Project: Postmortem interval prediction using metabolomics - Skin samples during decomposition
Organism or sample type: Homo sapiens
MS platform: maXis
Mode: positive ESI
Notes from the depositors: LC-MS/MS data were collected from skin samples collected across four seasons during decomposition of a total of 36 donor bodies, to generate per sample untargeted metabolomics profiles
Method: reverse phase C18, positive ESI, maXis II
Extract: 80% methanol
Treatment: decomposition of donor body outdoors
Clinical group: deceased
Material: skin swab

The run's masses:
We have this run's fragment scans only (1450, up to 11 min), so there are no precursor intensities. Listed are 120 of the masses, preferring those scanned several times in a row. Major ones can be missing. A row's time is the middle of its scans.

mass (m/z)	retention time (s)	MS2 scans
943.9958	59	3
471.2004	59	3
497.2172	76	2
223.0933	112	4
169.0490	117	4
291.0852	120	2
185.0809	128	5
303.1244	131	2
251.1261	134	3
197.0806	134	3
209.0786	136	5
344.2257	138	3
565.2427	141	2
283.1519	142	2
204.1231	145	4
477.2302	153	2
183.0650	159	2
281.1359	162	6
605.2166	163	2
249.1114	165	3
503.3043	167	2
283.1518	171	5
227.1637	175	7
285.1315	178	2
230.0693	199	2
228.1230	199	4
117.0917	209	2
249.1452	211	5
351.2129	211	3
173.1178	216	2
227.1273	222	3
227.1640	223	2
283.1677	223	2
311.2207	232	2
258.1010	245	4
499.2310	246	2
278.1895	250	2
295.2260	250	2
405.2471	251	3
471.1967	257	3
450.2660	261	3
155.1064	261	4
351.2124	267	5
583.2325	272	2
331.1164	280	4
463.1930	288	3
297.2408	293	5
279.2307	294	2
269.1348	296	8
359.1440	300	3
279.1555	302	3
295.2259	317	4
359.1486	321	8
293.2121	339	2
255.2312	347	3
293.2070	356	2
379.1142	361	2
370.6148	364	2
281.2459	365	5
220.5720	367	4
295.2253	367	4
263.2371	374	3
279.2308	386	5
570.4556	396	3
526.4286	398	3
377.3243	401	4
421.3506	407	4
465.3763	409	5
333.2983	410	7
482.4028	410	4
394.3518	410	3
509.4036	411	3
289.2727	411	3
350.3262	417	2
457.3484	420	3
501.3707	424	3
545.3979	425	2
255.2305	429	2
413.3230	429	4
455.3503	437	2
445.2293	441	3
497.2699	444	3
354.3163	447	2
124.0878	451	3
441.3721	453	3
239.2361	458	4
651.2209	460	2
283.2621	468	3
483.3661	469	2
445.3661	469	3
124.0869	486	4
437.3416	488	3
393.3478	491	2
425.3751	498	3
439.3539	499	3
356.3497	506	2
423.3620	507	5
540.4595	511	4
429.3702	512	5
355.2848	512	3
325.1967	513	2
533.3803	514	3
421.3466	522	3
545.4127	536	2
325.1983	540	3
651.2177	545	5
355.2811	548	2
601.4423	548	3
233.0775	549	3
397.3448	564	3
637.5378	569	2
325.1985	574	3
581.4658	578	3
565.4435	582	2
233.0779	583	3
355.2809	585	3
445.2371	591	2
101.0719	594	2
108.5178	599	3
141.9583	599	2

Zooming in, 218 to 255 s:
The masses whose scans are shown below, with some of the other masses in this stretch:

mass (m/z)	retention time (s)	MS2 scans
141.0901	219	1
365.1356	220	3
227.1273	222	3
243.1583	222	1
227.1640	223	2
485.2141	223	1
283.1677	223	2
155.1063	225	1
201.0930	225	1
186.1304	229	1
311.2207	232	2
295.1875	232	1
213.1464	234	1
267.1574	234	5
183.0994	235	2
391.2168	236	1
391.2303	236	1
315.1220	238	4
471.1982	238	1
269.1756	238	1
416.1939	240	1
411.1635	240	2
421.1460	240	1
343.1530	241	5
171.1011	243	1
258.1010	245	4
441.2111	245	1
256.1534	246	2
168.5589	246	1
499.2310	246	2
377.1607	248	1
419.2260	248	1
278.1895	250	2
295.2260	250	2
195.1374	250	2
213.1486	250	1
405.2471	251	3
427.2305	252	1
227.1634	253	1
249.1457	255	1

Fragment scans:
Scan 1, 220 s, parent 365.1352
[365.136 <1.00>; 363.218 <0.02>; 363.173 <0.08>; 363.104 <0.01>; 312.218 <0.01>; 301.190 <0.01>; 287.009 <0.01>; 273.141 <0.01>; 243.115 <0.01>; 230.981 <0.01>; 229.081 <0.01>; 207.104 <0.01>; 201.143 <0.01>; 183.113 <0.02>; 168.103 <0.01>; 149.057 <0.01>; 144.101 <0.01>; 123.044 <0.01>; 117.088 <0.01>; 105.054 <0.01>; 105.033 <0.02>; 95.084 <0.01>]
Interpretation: The ion is C20H22NaO5+. This ion alone may not settle the call.

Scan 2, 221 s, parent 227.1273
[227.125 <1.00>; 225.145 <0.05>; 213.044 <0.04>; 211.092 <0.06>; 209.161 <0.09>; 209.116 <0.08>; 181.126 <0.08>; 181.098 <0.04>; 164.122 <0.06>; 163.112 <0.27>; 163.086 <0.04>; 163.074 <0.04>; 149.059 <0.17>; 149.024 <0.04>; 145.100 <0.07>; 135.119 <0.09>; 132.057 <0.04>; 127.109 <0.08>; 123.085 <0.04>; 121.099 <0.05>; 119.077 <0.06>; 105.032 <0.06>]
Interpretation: Ion formula probably C12H19O4+.

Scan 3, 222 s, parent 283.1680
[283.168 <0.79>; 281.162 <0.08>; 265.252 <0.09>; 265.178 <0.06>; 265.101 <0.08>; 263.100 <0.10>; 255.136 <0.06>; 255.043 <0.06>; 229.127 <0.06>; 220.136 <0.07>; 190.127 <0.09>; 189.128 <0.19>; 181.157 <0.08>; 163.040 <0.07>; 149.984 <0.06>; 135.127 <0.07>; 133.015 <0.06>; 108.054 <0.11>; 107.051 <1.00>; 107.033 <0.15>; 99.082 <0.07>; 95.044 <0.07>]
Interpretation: Ion formula probably C19H23O2+.
Fragment ions: 99.082 = C6H11O+ | 107.051 = C7H7O+ | 189.128 = C13H17O+ loss of C6H6O | 255.136 = C17H19O2+ loss of C2H4 | 283.168 = precursor

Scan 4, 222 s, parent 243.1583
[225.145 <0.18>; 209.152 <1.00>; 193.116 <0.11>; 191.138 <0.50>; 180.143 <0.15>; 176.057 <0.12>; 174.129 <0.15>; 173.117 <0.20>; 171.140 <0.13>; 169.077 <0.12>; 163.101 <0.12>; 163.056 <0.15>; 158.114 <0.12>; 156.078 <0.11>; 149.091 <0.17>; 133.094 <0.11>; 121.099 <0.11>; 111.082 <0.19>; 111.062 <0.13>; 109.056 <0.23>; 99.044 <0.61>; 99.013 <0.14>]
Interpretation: Ion formula probably C13H23O4+. A better scan would help confirm this.

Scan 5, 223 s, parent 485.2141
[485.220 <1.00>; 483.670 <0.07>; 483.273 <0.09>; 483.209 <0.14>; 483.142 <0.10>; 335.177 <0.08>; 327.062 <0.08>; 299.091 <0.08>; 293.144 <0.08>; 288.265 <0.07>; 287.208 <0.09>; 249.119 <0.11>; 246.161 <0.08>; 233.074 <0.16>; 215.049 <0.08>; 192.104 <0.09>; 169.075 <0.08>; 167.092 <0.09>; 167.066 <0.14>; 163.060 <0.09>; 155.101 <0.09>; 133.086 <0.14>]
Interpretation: The ion is C25H34NaO8+. This ion alone may not settle the call.

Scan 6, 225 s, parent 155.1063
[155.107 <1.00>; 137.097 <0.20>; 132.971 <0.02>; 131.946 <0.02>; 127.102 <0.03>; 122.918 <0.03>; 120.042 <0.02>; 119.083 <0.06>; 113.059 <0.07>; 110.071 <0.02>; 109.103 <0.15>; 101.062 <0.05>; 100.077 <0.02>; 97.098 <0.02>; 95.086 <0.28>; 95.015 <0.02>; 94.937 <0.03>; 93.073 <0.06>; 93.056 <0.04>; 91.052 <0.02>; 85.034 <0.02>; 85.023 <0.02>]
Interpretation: Ion C9H15O2+, likely [M+H]+ of C9H14O2; structure open. A better scan would help confirm this.
Fragment ions: 91.052 = C7H7+ | 95.086 = C7H11+ loss of C2H4O2 | 113.059 = C6H9O2+ loss of C3H6 | 137.097 = C9H13O+ loss of H2O | 155.107 = precursor

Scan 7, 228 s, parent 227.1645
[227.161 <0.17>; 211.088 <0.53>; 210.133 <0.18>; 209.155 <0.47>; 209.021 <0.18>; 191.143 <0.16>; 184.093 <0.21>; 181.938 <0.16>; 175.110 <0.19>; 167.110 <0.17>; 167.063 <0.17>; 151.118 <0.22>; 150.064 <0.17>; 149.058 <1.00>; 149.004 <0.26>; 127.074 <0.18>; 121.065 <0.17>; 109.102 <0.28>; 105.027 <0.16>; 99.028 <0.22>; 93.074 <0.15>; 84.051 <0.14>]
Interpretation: Ion formula probably C13H23O3+. A better scan would help confirm this. Some main peaks are unassigned, so the spectrum may be mixed.

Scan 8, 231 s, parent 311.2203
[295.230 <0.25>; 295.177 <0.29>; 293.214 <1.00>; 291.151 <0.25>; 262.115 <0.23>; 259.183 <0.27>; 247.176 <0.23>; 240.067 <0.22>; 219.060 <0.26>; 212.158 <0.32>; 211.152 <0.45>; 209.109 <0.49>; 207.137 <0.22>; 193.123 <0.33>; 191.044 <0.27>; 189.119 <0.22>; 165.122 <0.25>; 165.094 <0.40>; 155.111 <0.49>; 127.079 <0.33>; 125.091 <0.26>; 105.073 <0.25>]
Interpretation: Ion formula probably C18H31O4+. Some main peaks are unassigned, so the spectrum may be mixed.

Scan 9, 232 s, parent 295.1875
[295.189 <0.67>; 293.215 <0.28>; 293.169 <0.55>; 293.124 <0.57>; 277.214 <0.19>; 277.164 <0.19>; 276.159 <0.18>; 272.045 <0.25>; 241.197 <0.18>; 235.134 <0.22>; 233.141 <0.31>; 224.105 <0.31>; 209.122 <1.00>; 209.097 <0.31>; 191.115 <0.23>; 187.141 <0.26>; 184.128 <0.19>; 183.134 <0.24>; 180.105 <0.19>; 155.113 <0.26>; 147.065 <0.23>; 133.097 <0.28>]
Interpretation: Ion formula probably C17H27O4+. A better scan would help confirm this. Some main peaks are unassigned, so the spectrum may be mixed.

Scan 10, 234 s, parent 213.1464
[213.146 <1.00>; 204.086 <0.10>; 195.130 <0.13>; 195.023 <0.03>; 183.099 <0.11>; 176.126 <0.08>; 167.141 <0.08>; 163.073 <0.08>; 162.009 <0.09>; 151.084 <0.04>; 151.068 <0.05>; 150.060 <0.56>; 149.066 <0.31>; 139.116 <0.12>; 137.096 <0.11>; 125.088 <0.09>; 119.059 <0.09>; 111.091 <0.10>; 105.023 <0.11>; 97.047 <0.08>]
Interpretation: Ion formula probably C12H21O3+. A better scan would help confirm this. Some main peaks are unassigned, so the spectrum may be mixed.

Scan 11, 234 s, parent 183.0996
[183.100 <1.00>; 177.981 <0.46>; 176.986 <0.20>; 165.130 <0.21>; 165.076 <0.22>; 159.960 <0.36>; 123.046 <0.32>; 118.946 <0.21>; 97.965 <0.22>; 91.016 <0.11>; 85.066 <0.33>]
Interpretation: Ion formula probably C10H15O3+. A better scan would help confirm this. Some main peaks are unassigned, so the spectrum may be mixed.

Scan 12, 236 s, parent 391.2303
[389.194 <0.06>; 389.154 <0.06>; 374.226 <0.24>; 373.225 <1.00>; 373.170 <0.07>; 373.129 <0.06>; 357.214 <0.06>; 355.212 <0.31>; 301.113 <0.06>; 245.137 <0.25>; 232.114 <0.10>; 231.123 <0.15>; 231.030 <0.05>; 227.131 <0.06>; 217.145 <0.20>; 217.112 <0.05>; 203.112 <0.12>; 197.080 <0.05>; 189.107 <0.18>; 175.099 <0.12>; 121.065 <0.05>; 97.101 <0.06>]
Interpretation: Ion formula probably C19H35O8+.
Fragment ions: 97.101 = C7H13+ | 121.065 = C8H9O+ | 197.080 = C10H13O4+ | 217.145 = C11H21O4+ | 231.123 = C11H19O5+ | 245.137 = C12H21O5+ | 355.212 = C19H31O6+ loss of 2 H2O | 373.225 = C19H33O7+ loss of H2O

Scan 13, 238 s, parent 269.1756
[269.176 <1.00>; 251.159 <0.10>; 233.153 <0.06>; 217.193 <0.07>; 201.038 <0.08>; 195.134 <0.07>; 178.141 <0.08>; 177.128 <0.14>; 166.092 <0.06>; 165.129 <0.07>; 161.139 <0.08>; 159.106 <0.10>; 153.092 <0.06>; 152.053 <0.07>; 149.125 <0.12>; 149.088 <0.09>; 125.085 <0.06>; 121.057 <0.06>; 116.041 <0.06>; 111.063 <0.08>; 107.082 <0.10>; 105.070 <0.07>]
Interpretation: Ion formula probably C15H25O4+. A better scan would help confirm this.

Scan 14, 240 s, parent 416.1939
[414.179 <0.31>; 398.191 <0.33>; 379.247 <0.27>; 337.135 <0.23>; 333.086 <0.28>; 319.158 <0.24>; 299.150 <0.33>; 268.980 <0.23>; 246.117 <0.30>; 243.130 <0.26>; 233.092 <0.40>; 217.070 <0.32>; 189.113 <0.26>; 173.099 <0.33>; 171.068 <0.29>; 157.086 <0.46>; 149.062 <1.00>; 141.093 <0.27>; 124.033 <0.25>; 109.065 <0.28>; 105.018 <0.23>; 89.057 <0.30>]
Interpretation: Formula: undetermined. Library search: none.

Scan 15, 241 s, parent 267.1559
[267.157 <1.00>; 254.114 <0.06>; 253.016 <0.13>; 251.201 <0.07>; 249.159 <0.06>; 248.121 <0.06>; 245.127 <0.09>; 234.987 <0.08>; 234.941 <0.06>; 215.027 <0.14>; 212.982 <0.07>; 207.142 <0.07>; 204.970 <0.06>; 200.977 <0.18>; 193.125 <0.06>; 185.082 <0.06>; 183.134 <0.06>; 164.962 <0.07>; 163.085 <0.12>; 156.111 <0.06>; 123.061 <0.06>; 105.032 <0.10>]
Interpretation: Ion formula probably C15H23O4+. A better scan would help confirm this.

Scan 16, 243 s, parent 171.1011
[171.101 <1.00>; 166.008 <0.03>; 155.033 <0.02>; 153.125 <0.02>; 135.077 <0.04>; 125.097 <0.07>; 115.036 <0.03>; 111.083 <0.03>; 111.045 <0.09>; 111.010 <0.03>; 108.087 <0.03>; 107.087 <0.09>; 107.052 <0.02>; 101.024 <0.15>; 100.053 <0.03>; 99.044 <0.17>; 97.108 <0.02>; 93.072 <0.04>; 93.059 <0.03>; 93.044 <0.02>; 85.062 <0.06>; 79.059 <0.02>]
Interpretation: Ion C9H15O3+, likely [M+H]+ of C9H14O3; structure open. A better scan would help confirm this.
Fragment ions: 99.044 = C5H7O2+ loss of C4H8O | 101.024 = C4H5O3+ loss of C5H10 | 107.087 = C8H11+ loss of CH2O2 + H2O | 111.045 = C6H7O2+ loss of C3H8O | 125.097 = C8H13O+ loss of CH2O2 | 171.101 = precursor
Ranked candidates for C9H14O3 [M+H]+: 4-methoxy-2-propyl-2,3-dihydropyran-6-one, CCCC1CC(OC)=CC(=O)O1, p=10% | none of these, p=90%

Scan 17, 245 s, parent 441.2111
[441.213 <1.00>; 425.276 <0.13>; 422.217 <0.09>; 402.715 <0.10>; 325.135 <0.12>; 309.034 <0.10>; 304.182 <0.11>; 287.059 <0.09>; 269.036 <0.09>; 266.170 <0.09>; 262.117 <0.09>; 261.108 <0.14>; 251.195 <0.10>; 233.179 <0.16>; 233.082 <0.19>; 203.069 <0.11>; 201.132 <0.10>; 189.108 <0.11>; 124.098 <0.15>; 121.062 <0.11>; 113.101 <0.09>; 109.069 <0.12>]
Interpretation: Ion formula probably C20H34NaO9+. This ion alone may not settle the call.

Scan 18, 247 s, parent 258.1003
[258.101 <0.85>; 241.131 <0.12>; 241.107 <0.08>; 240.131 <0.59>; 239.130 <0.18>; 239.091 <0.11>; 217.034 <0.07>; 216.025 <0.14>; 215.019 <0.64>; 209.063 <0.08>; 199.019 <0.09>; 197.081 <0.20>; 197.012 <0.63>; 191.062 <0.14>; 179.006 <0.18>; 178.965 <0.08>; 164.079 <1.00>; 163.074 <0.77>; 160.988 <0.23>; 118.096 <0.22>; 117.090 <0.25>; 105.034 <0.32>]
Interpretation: Reads as calcium adduct ion (CaC10H20NO4+).

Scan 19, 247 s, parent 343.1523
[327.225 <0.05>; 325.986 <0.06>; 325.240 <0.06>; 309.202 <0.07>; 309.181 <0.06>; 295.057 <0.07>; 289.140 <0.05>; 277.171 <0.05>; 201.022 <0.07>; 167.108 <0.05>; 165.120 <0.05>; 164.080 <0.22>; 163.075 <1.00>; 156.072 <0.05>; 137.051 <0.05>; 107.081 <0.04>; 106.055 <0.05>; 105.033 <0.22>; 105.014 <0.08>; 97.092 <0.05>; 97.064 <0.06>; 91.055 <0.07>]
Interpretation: [M+H]+ of C20H22O5; best candidate, uncertain: Di(propylene glycol) dibenzoate, CC(COCC(C)OC(=O)c1ccccc1)OC(=O)c1ccccc1.
Fragment ions: 91.055 = C7H7+ | 97.064 = C6H9O+ | 105.033 = C7H5O+ | 163.075 = C10H11O2+ | 167.108 = C10H15O2+
Ranked candidates for C20H22O5 [M+H]+: Di(propylene glycol) dibenzoate, CC(COCC(C)OC(=O)c1ccccc1)OC(=O)c1ccccc1, p=54% | 2-(2-benzoyloxypropoxy)propyl benzoate, CC(COC(=O)c1ccccc1)OCC(C)OC(=O)c1ccccc1, p=8% | 3-(3-benzoyloxypropoxy)propyl benzoate, O=C(OCCCOCCCOC(=O)c1ccccc1)c1ccccc1, p=6% | none of these, p=32%

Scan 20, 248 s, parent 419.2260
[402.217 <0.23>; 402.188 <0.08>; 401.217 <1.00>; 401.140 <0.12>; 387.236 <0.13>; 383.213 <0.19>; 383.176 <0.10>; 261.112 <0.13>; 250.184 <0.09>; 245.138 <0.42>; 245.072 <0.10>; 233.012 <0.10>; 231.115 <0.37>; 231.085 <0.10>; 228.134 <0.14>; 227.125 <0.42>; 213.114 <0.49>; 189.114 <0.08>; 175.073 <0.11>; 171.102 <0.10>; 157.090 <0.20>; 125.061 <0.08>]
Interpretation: Ion formula probably C20H35O9+.
Fragment ions: 125.061 = C7H9O2+ | 171.102 = C9H15O3+ | 213.114 = C11H17O4+ | 231.085 = C10H15O6+ | 245.138 = C12H21O5+ | 401.217 = C20H33O8+ loss of H2O

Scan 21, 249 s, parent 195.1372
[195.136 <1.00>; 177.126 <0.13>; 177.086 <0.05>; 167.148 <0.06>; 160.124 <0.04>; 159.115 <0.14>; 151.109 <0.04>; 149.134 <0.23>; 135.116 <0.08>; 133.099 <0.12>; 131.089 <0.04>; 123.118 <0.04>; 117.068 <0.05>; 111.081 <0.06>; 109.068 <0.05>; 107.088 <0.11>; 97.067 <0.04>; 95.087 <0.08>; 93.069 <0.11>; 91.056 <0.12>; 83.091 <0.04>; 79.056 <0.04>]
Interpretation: The ion is C12H19O2+. A better scan would help confirm this.

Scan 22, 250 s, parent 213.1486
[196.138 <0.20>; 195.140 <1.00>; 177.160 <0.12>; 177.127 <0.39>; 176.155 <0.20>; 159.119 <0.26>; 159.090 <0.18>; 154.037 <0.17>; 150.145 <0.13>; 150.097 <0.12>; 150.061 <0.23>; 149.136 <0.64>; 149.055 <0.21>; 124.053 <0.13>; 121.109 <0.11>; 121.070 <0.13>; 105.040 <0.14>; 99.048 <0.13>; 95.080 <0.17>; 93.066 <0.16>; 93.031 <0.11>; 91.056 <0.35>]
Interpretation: The ion is C12H21O3+. Some main peaks are unassigned, so the spectrum may be mixed.

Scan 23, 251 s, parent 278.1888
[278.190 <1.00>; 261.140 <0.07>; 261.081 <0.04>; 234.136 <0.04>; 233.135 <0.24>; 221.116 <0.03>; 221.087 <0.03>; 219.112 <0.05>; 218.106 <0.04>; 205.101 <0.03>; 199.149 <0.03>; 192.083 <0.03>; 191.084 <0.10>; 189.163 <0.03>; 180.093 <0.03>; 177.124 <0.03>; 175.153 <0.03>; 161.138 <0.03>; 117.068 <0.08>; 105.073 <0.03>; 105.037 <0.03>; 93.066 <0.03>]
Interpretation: Ion formula probably C20H24N+.

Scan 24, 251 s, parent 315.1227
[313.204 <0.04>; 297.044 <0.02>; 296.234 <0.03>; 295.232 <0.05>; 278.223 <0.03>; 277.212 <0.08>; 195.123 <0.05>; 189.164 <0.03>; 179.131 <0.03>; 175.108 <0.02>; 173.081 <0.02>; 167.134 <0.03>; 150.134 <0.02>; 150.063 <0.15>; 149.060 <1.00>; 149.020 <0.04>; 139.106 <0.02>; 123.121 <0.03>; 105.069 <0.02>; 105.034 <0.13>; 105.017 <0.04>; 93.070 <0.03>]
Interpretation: [M+H]+ of C18H18O5; best candidate, uncertain: Diethylene glycol dibenzoate, O=C(OCCOCCOC(=O)c1ccccc1)c1ccccc1. A better scan would help confirm this.
Fragment ions: 105.017 = C3H5O4+ | 105.034 = C7H5O+ | 149.060 = C9H9O2+
Ranked candidates for C18H18O5 [M+H]+: Diethylene glycol dibenzoate, O=C(OCCOCCOC(=O)c1ccccc1)c1ccccc1, p=50% | none of these, p=50%

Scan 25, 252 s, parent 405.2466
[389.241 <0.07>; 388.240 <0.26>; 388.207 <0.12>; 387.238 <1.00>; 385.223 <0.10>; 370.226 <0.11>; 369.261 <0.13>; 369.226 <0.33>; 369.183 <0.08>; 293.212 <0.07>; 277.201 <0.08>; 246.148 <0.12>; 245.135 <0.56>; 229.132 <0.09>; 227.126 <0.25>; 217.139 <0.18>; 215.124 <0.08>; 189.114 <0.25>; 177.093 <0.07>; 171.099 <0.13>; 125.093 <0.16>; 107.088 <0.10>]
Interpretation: Ion formula probably C20H37O8+.
Fragment ions: 189.114 = C9H17O4+ | 227.126 = C12H19O4+ | 277.201 = C14H29O5+ | 293.212 = C18H29O3+ | 369.226 = C20H33O6+ loss of 2 H2O | 387.238 = C20H35O7+ loss of H2O

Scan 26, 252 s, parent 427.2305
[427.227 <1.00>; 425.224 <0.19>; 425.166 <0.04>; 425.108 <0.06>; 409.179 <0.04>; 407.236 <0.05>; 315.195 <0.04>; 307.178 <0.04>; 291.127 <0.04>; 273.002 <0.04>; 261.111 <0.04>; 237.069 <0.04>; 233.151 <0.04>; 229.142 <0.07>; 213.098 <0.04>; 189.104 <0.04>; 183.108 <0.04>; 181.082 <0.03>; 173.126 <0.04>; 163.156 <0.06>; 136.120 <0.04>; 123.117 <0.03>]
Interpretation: The ion is C20H36NaO8+. This ion alone may not settle the call.

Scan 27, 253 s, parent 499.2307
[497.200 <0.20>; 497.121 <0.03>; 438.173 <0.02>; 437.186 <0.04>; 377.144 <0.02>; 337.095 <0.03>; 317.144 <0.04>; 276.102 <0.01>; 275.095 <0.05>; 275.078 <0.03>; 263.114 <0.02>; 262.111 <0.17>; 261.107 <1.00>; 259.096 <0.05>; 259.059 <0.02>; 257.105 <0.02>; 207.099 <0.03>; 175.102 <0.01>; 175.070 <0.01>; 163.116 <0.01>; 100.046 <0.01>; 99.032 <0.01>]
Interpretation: Ion formula probably C26H36NaO8+.
Fragment ions: 261.107 = C13H18NaO4+

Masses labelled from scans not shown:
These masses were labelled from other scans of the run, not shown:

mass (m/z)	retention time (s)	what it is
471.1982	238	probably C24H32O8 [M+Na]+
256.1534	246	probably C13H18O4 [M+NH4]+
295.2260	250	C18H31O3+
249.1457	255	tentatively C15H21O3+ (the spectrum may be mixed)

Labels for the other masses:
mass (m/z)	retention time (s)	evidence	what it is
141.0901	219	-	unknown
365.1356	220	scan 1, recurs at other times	probably C20H22NaO5+ (perhaps background, or a peak's tail)
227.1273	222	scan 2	tentatively C12H19O4+
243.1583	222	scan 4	tentatively C13H23O4+
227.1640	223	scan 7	tentatively C13H23O3+ (the spectrum may be mixed)
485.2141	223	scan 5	probably C25H34NaO8+
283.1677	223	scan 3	tentatively C19H23O2+
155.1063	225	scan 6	probably C9H14O2 [M+H]+
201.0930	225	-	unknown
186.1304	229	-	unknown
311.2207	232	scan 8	tentatively C18H31O4+ (the spectrum may be mixed)
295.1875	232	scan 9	tentatively C17H27O4+ (the spectrum may be mixed)
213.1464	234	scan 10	tentatively C12H21O3+ (the spectrum may be mixed)
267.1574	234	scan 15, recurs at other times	tentatively C15H23O4+ (perhaps background, or a peak's tail)
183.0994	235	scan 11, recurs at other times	tentatively C10H15O3+ (the spectrum may be mixed) (perhaps background, or a peak's tail)
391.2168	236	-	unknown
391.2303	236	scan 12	tentatively C19H35O8+
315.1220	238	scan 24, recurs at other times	tentatively Diethylene glycol dibenzoate, C18H18O5 [M+H]+, usually a lab contaminant (perhaps background, or a peak's tail)
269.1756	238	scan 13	tentatively C15H25O4+
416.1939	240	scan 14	unknown
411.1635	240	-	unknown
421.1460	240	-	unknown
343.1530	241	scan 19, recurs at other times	tentatively Di(propylene glycol) dibenzoate, C20H22O5 [M+H]+, usually a lab contaminant (perhaps background, or a peak's tail)
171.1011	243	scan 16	probably C9H14O3 [M+H]+
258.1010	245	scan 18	probably a calcium adduct ion
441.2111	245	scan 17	tentatively C20H34NaO9+
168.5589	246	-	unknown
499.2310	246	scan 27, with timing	probably [2M+Na]+ of the molecule that gives 256.1534 (C13H18O4)
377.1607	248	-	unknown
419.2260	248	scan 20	tentatively C20H35O9+
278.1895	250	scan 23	tentatively C20H24N+
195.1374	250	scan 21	probably C12H19O2+
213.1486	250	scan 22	probably C12H21O3+ (the spectrum may be mixed)
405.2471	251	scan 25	tentatively C20H37O8+
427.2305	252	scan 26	probably C20H36NaO8+
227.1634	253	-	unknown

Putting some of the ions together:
- At 246 s, 2 masses probably come from one molecule, C13H18O4: 256.1534 [M+NH4]+ and 499.2310 [2M+Na]+.